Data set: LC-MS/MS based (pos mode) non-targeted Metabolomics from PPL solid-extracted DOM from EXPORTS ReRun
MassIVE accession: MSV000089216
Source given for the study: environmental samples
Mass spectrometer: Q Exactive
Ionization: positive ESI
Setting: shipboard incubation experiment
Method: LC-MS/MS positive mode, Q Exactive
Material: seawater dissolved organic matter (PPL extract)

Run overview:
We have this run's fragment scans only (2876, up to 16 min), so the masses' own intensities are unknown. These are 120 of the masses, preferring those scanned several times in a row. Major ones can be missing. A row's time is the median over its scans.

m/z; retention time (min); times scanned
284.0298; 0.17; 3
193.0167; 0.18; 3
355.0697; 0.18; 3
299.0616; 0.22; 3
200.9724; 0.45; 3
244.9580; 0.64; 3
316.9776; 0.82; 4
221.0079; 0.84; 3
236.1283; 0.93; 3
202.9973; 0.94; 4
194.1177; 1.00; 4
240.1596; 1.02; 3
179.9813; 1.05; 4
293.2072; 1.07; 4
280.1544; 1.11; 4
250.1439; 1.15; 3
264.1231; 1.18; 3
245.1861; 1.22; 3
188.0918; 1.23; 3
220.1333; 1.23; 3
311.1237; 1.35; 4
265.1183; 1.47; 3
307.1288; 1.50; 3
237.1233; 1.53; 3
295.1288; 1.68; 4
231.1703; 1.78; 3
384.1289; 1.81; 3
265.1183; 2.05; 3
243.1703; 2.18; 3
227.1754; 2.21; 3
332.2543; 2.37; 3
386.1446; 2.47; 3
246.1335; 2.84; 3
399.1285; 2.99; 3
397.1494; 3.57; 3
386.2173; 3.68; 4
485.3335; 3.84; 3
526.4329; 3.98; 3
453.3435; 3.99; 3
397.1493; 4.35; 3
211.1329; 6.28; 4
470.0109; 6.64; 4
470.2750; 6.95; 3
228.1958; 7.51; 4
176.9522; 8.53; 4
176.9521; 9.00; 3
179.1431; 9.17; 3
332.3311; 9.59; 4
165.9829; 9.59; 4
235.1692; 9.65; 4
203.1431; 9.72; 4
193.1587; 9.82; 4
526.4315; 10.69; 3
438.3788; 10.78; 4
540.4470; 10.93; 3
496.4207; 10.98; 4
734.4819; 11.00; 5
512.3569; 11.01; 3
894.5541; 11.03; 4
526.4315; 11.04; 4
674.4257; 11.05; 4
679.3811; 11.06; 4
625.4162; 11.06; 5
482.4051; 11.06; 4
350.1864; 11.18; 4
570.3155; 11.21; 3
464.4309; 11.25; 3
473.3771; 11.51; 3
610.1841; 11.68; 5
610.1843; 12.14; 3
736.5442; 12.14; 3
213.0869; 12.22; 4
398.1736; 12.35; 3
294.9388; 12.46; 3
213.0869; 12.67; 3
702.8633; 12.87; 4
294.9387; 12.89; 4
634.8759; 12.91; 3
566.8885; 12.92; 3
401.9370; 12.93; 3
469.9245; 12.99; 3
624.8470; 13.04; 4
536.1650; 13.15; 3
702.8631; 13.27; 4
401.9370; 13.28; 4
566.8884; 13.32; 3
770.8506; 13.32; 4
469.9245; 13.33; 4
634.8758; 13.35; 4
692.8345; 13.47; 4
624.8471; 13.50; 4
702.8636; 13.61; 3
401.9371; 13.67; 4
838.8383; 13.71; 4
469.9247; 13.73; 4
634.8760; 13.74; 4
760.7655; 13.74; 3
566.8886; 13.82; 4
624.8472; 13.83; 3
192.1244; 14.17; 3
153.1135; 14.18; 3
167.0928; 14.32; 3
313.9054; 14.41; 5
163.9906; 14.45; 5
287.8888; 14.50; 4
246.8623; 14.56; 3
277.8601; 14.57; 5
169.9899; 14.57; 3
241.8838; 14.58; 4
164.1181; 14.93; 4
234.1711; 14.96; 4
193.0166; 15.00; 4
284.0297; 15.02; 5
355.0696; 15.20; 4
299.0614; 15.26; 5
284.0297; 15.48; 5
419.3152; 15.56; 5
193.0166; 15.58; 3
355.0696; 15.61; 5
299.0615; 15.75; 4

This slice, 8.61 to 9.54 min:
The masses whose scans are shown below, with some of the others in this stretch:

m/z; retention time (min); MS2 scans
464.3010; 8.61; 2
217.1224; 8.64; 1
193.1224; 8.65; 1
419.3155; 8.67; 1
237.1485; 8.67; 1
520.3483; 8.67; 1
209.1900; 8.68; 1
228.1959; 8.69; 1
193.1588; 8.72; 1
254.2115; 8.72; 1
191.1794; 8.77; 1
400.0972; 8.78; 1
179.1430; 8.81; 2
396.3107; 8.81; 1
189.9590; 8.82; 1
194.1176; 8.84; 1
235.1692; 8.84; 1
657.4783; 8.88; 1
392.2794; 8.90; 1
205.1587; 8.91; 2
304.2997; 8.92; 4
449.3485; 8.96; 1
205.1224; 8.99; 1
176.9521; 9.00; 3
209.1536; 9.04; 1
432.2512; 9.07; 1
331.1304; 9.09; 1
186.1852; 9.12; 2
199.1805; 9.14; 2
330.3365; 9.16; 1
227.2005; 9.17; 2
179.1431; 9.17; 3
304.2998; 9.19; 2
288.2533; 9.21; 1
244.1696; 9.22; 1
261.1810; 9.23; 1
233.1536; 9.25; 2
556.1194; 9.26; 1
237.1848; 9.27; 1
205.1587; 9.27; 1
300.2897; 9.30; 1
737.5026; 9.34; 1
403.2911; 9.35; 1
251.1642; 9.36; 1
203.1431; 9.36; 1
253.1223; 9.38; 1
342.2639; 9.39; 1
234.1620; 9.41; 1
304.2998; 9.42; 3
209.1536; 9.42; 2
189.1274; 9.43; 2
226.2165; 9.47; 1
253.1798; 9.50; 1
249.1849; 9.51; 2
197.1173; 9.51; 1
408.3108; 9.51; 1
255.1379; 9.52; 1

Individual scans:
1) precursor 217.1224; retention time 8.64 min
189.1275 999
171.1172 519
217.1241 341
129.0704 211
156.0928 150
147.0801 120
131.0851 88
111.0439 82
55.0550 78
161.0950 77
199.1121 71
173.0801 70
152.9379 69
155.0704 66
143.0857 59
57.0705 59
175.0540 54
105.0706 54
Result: The ion is C14H17O2+. Confidence 1.00.
Annotated peaks:
55.0550 C4H7+ (C10H10O2 lost)
57.0705 C4H9+ (C10H8O2 lost)
105.0706 C8H9+ (C6H8O2 lost)
111.0439 C6H7O2+ (C8H10 lost)
129.0704 C10H9+ (C4H8O2 lost)
131.0851 C10H11+ (C4H6O2 lost)
143.0857 C11H11+ (C3H6O2 lost)
147.0801 C10H11O+ (C4H6O lost)
156.0928 C12H12+•
171.1172 C13H15+ (CH2O2 lost)
189.1275 C13H17O+ (CO lost)
199.1121 C14H15O+ (H2O lost)
217.1241 precursor

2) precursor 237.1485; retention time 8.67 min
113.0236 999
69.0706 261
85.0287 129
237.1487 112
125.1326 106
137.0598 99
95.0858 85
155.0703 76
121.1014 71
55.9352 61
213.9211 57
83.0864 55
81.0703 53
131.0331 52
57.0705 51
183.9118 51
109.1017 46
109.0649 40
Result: The ion is C14H21O3+. Confidence 0.99.
Annotated peaks:
57.0705 C4H9+ (C10H12O3 lost)
69.0706 C5H9+ (C9H12O3 lost)
81.0703 C6H9+ (C8H12O3 lost)
83.0864 C6H11+ (C8H10O3 lost)
85.0287 C4H5O2+ (C10H16O lost)
95.0858 C7H11+ (C7H10O3 lost)
109.1017 C8H13+ (C6H8O3 lost)
113.0236 C5H5O3+ (C9H16 lost)
121.1014 C9H13+ (C5H8O3 lost)
125.1326 C9H17+ (C5H4O3 lost)
137.0598 C8H9O2+ (C6H12O lost)
155.0703 C8H11O3+ (C6H10 lost)
237.1487 precursor

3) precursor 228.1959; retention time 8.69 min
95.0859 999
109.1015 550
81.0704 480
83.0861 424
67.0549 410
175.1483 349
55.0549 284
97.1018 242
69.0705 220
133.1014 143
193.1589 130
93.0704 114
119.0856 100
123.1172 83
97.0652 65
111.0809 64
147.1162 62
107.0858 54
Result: The ion is C13H26NO2+. Confidence 1.00. Class: Fatty Acyls.
Annotated peaks:
55.0549 C4H7+ (C9H19NO2 lost)
67.0549 C5H7+ (C8H19NO2 lost)
69.0705 C5H9+ (C8H17NO2 lost)
81.0704 C6H9+ (C7H17NO2 lost)
83.0861 C6H11+ (C7H15NO2 lost)
93.0704 C7H9+
95.0859 C7H11+ (C6H15NO2 lost)
97.0652 C6H9O+ (C7H17NO lost)
97.1018 C7H13+ (C6H13NO2 lost)
107.0858 C8H11+
109.1015 C8H13+ (C5H13NO2 lost)
111.0809 C7H11O+ (C6H15NO lost)
119.0856 C9H11+
123.1172 C9H15+ (C4H11NO2 lost)
133.1014 C10H13+
147.1162 C11H15+
175.1483 C13H19+ (2 H2O + NH3 lost)
193.1589 C13H21O+ (H2O + NH3 lost)

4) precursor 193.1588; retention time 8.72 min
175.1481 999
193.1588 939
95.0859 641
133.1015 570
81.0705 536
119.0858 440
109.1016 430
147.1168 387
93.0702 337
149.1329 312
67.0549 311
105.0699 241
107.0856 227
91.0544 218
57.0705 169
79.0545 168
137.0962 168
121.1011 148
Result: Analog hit: 12-Hydroxy lauric acid | O=C(O)CCCCCCCCCCCO | [M+H-2H2O]+ | delta +12.0000 | +C. (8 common, 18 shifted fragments) Ion formula C13H21O+.
Annotated peaks:
57.0705 C4H9+ (C9H12O lost)
67.0549 C5H7+ (C8H14O lost)
79.0545 C6H7+ (C7H14O lost)
81.0705 C6H9+ (C7H12O lost)
91.0544 C7H7+ (C6H14O lost)
93.0702 C7H9+ (C6H12O lost)
95.0859 C7H11+ (C6H10O lost)
105.0699 C8H9+ (C5H12O lost)
107.0856 C8H11+ (C5H10O lost)
109.1016 C8H13+ (C5H8O lost)
119.0858 C9H11+ (C4H10O lost)
121.1011 C9H13+ (C4H8O lost)
133.1015 C10H13+ (C3H8O lost)
137.0962 C9H13O+ (C4H8 lost)
147.1168 C11H15+ (C2H6O lost)
149.1329 C11H17+ (C2H4O lost)
175.1481 C13H19+ (H2O lost)
193.1588 precursor

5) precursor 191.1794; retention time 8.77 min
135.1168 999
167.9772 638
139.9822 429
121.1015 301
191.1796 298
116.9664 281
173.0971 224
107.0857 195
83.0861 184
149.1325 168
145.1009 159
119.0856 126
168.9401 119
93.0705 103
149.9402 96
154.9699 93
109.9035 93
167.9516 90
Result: The ion is C14H23+. Confidence 0.98.
Annotated peaks:
83.0861 C6H11+ (C8H12 lost)
93.0705 C7H9+ (C7H14 lost)
107.0857 C8H11+ (C6H12 lost)
119.0856 C9H11+ (C5H12 lost)
121.1015 C9H13+ (C5H10 lost)
135.1168 C10H15+ (C4H8 lost)
149.1325 C11H17+ (C3H6 lost)
191.1796 precursor

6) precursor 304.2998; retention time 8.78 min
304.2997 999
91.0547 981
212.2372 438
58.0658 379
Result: Benzododecinium, CCCCCCCCCCCC[N+](C)(C)Cc1ccccc1 or a close isomer (C21H38N, [M]+). Confidence 0.97.
Annotated peaks:
58.0658 C3H8N+
91.0547 C7H7+
212.2372 C14H30N+ (C7H8 lost)
304.2997 precursor

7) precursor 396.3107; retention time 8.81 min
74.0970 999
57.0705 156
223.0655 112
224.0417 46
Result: The ion is C23H42NO4+. Confidence 0.97.
Annotated peaks:
57.0705 C4H9+
74.0970 C4H12N+

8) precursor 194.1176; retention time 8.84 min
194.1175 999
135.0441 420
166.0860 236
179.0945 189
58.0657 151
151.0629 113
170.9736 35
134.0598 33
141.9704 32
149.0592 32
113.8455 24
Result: The ion is C11H16NO2+. Confidence 1.00.
Annotated peaks:
58.0657 C3H8N+ (C8H8O2 lost)
134.0598 C8H8NO+ (C3H8O lost)
135.0441 C8H7O2+ (C3H9N lost)
149.0592 C9H9O2+ (C2H7N lost)
151.0629 C8H9NO2+•
166.0860 C9H12NO2+ (C2H4 lost)
179.0945 C10H13NO2+•
194.1175 precursor
Structure candidates, most likely first:
Ethyl 4-(dimethylamino)benzoate, CCOC(=O)c1ccc(N(C)C)cc1 as [M+H]+ 23%
2-ethoxy-4-[1-hydroxy-2-(methylamino)ethyl]phenol, CCOc1cc(C(O)CNC)ccc1O as [M+H-H2O]+ 7%
not listed 70%

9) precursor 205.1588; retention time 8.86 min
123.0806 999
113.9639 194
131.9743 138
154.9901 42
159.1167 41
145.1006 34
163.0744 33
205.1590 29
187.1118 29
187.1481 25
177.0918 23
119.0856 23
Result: The ion is C14H21O+. Confidence 1.00.
Annotated peaks:
123.0806 C8H11O+ (C6H10 lost)
159.1167 C12H15+ (C2H6O lost)
205.1590 precursor

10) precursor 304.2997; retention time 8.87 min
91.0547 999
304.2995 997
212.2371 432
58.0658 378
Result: Benzododecinium, CCCCCCCCCCCC[N+](C)(C)Cc1ccccc1 or a close isomer (C21H38N, [M]+). Confidence 0.97. Class: Benzene and substituted derivatives.
Annotated peaks:
58.0658 C3H8N+
91.0547 C7H7+
212.2371 C14H30N+ (C7H8 lost)
304.2995 precursor

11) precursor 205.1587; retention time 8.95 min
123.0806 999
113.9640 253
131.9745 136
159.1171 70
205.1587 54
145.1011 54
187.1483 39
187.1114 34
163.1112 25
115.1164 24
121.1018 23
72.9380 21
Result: The ion is C14H21O+. Confidence 1.00.
Annotated peaks:
123.0806 C8H11O+ (C6H10 lost)
145.1011 C11H13+ (C3H8O lost)
159.1171 C12H15+ (C2H6O lost)
205.1587 precursor

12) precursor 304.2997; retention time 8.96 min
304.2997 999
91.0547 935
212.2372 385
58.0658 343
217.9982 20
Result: Benzododecinium, CCCCCCCCCCCC[N+](C)(C)Cc1ccccc1 or a close isomer (C21H38N, [M]+). Confidence 0.97.
Annotated peaks:
58.0658 C3H8N+
91.0547 C7H7+
212.2372 C14H30N+ (C7H8 lost)
304.2997 precursor

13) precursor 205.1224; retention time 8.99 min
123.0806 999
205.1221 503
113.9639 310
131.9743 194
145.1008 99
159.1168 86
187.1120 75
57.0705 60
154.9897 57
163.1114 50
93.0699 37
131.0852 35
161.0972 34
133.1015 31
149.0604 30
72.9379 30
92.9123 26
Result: The ion is C13H17O2+. Confidence 0.99.
Annotated peaks:
57.0705 C4H9+ (C9H8O2 lost)
123.0806 C8H11O+ (C5H6O lost)
145.1008 C11H13+ (C2H4O2 lost)
159.1168 C12H15+ (CH2O2 lost)
163.1114 C11H15O+ (C2H2O lost)
187.1120 C13H15O+ (H2O lost)
205.1221 precursor

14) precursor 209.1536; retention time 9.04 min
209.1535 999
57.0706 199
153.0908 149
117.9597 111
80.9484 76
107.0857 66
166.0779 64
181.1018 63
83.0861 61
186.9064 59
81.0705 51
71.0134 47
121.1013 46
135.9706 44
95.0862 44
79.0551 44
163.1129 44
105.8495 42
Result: The ion is C13H21O2+. Confidence 0.94.
Annotated peaks:
57.0706 C4H9+ (C9H12O2 lost)
71.0134 C3H3O2+ (C10H18 lost)
79.0551 C6H7+ (C7H14O2 lost)
81.0705 C6H9+ (C7H12O2 lost)
83.0861 C6H11+ (C7H10O2 lost)
95.0862 C7H11+ (C6H10O2 lost)
107.0857 C8H11+ (C5H10O2 lost)
121.1013 C9H13+ (C4H8O2 lost)
153.0908 C9H13O2+ (C4H8 lost)
163.1129 C11H15O+ (C2H6O lost)
209.1535 precursor

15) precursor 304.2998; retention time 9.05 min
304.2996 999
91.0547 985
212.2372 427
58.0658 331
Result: Benzododecinium, CCCCCCCCCCCC[N+](C)(C)Cc1ccccc1 or a close isomer (C21H38N, [M]+). Confidence 0.97. Class: Benzene and substituted derivatives.
Annotated peaks:
58.0658 C3H8N+
91.0547 C7H7+
212.2372 C14H30N+ (C7H8 lost)
304.2996 precursor

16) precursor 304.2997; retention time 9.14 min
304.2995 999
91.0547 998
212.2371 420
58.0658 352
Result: Benzododecinium, CCCCCCCCCCCC[N+](C)(C)Cc1ccccc1 or a close isomer (C21H38N, [M]+). Confidence 0.97.
Annotated peaks:
58.0658 C3H8N+
91.0547 C7H7+
212.2371 C14H30N+ (C7H8 lost)
304.2995 precursor

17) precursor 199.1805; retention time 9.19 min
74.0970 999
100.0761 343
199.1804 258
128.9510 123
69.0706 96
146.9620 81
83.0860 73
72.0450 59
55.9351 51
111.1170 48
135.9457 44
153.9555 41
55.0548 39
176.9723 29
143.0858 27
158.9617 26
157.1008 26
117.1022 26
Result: C11H23N2O+; most likely C11H22N2O as [M+H]+. No structure assigned. Confidence 0.93. Class: Organic carbonic acids and derivatives.
Annotated peaks:
69.0706 C5H9+ (C6H14N2O lost)
72.0450 C3H6NO+ (C8H17N lost)
74.0970 C4H12N+ (C7H11NO lost)
83.0860 C6H11+ (C5H12N2O lost)
100.0761 C5H10NO+ (C6H13N lost)
111.1170 C8H15+ (C3H8N2O lost)
199.1804 precursor
Structure candidates for C11H22N2O [M+H]+, most likely first:
3-cyclohexyl-1,1-diethylurea, CCN(CC)C(=O)NC1CCCCC1 20%
not listed 80%

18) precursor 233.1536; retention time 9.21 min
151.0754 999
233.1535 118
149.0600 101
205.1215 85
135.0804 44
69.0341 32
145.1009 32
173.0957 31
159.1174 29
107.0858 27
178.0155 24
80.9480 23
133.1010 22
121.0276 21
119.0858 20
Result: The ion is C15H21O2+. Confidence 1.00.
Annotated peaks:
135.0804 C9H11O+ (C6H10O lost)
149.0600 C9H9O2+ (C6H12 lost)
151.0754 C9H11O2+ (C6H10 lost)
233.1535 precursor
Structure candidates for C15H20O2 [M+H]+, most likely first:
Helenine, C=C1C(=O)OC2CC3(C)CCCC(C)C3=CC12 28%
not listed 72%

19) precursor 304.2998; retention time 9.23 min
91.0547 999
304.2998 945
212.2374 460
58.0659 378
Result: Benzododecinium, CCCCCCCCCCCC[N+](C)(C)Cc1ccccc1 or a close isomer (C21H38N, [M]+). Confidence 0.97.
Annotated peaks:
58.0659 C3H8N+
91.0547 C7H7+
212.2374 C14H30N+ (C7H8 lost)
304.2998 precursor

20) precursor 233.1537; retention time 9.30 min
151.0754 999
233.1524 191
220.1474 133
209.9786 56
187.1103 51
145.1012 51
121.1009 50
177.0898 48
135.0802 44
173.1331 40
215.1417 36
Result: The ion is C15H21O2+. Confidence 1.00.
Annotated peaks:
121.1009 C9H13+ (C6H8O2 lost)
135.0802 C9H11O+ (C6H10O lost)
145.1012 C11H13+ (C4H8O2 lost)
151.0754 C9H11O2+ (C6H10 lost)
173.1331 C13H17+ (C2H4O2 lost)
233.1524 precursor
Structure candidates for C15H20O2 [M+H]+, most likely first:
Helenine, C=C1C(=O)OC2CC3(C)CCCC(C)C3=CC12 28%
not listed 72%

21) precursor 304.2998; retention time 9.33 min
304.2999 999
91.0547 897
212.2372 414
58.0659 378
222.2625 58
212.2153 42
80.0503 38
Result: Benzododecinium, CCCCCCCCCCCC[N+](C)(C)Cc1ccccc1 or a close isomer (C21H38N, [M]+). Confidence 0.97.
Annotated peaks:
58.0659 C3H8N+
80.0503 C5H6N+
91.0547 C7H7+
212.2372 C14H30N+ (C7H8 lost)
304.2999 precursor

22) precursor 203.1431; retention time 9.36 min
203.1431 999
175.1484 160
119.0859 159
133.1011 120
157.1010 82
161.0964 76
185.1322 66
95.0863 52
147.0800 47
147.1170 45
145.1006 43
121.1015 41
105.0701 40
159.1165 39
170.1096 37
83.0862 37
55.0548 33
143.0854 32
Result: The ion is C14H19O+. Confidence 1.00.
Annotated peaks:
55.0548 C4H7+ (C10H12O lost)
83.0862 C6H11+ (C8H8O lost)
95.0863 C7H11+ (C7H8O lost)
105.0701 C8H9+ (C6H10O lost)
119.0859 C9H11+ (C5H8O lost)
121.1015 C9H13+ (C5H6O lost)
133.1011 C10H13+ (C4H6O lost)
143.0854 C11H11+ (C3H8O lost)
145.1006 C11H13+ (C3H6O lost)
147.0800 C10H11O+ (C4H8 lost)
147.1170 C11H15+ (C3H4O lost)
157.1010 C12H13+ (C2H6O lost)
159.1165 C12H15+ (C2H4O lost)
161.0964 C11H13O+ (C3H6 lost)
170.1096 C13H14+•
175.1484 C13H19+ (CO lost)
185.1322 C14H17+ (H2O lost)
203.1431 precursor

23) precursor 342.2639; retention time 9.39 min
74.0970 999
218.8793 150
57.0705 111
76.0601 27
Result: The ion is C19H36NO4+. Confidence 0.96.
Annotated peaks:
57.0705 C4H9+
74.0970 C4H12N+

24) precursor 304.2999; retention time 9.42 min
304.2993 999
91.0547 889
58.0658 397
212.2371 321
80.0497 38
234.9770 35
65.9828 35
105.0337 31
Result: Benzododecinium, CCCCCCCCCCCC[N+](C)(C)Cc1ccccc1 or a close isomer (C21H38N, [M]+). Confidence 0.97.
Annotated peaks:
58.0658 C3H8N+
80.0497 C5H6N+
91.0547 C7H7+
212.2371 C14H30N+ (C7H8 lost)
304.2993 precursor

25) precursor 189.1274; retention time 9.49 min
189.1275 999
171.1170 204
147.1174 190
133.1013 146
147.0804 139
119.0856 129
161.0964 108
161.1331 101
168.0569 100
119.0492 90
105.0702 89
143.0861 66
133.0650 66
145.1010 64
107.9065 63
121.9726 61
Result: The ion is C13H17O+. Confidence 1.00.
Annotated peaks:
105.0702 C8H9+ (C5H8O lost)
119.0492 C8H7O+ (C5H10 lost)
119.0856 C9H11+ (C4H6O lost)
133.0650 C9H9O+ (C4H8 lost)
133.1013 C10H13+ (C3H4O lost)
143.0861 C11H11+ (C2H6O lost)
145.1010 C11H13+ (C2H4O lost)
147.0804 C10H11O+ (C3H6 lost)
147.1174 C11H15+ (C2H2O lost)
161.0964 C11H13O+ (C2H4 lost)
161.1331 C12H17+ (CO lost)
171.1170 C13H15+ (H2O lost)
189.1275 precursor

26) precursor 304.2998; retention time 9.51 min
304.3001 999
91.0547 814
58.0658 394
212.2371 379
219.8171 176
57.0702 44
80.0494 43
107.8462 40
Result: Benzododecinium, CCCCCCCCCCCC[N+](C)(C)Cc1ccccc1 or a close isomer (C21H38N, [M]+). Confidence 0.96.
Annotated peaks:
57.0702 C4H9+
58.0658 C3H8N+
80.0494 C5H6N+
91.0547 C7H7+
212.2371 C14H30N+ (C7H8 lost)
304.3001 precursor

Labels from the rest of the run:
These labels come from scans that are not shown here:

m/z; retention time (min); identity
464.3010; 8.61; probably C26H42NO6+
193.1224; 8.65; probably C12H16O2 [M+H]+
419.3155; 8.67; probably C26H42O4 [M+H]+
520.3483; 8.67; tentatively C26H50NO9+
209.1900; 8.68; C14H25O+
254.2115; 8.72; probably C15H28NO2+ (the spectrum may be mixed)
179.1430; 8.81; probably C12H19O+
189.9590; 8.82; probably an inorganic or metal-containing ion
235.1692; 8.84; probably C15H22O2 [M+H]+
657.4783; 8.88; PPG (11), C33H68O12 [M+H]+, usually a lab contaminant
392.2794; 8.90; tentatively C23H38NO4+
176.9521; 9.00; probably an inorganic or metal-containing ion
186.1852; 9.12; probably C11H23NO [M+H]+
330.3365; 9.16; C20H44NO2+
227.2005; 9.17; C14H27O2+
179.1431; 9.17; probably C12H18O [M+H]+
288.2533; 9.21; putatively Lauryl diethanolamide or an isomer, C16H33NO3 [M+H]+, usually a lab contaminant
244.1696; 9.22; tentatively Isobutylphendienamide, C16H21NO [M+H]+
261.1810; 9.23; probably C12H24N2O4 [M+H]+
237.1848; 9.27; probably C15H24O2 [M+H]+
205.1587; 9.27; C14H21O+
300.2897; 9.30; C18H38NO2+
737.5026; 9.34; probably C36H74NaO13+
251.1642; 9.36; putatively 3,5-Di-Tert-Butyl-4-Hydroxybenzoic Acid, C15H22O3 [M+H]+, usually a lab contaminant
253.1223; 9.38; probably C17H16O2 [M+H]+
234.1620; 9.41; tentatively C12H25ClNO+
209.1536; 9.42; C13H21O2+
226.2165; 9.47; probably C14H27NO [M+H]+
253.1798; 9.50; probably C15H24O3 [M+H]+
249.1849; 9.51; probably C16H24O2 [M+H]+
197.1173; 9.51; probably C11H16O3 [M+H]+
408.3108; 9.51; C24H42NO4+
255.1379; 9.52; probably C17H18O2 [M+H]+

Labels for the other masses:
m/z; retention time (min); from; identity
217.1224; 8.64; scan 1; C14H17O2+
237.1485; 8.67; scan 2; C14H21O3+
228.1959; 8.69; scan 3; C13H26NO2+
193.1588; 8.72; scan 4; C13H21O+
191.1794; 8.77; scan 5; C14H23+
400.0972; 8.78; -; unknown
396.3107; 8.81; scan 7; C23H42NO4+
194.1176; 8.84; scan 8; C11H16NO2+
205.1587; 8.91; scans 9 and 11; C14H21O+
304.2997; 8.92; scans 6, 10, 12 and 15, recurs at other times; Benzododecinium or an isomer, C21H38N [M]+, usually a lab contaminant (perhaps background, or a peak's tail)
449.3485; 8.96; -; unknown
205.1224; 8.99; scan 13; C13H17O2+
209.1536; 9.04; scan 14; C13H21O2+
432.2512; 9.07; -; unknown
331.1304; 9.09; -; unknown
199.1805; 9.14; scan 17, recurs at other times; probably C11H22N2O [M+H]+ (perhaps background, or a peak's tail)
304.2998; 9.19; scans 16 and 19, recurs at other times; Benzododecinium or an isomer, C21H38N [M]+, usually a lab contaminant (perhaps background, or a peak's tail)
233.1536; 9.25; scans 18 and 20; C15H21O2+
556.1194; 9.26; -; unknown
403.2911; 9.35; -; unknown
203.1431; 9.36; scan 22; C14H19O+
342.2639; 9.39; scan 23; C19H36NO4+
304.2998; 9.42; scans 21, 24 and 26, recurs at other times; Benzododecinium or an isomer, C21H38N [M]+, usually a lab contaminant (perhaps background, or a peak's tail)
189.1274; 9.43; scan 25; C13H17O+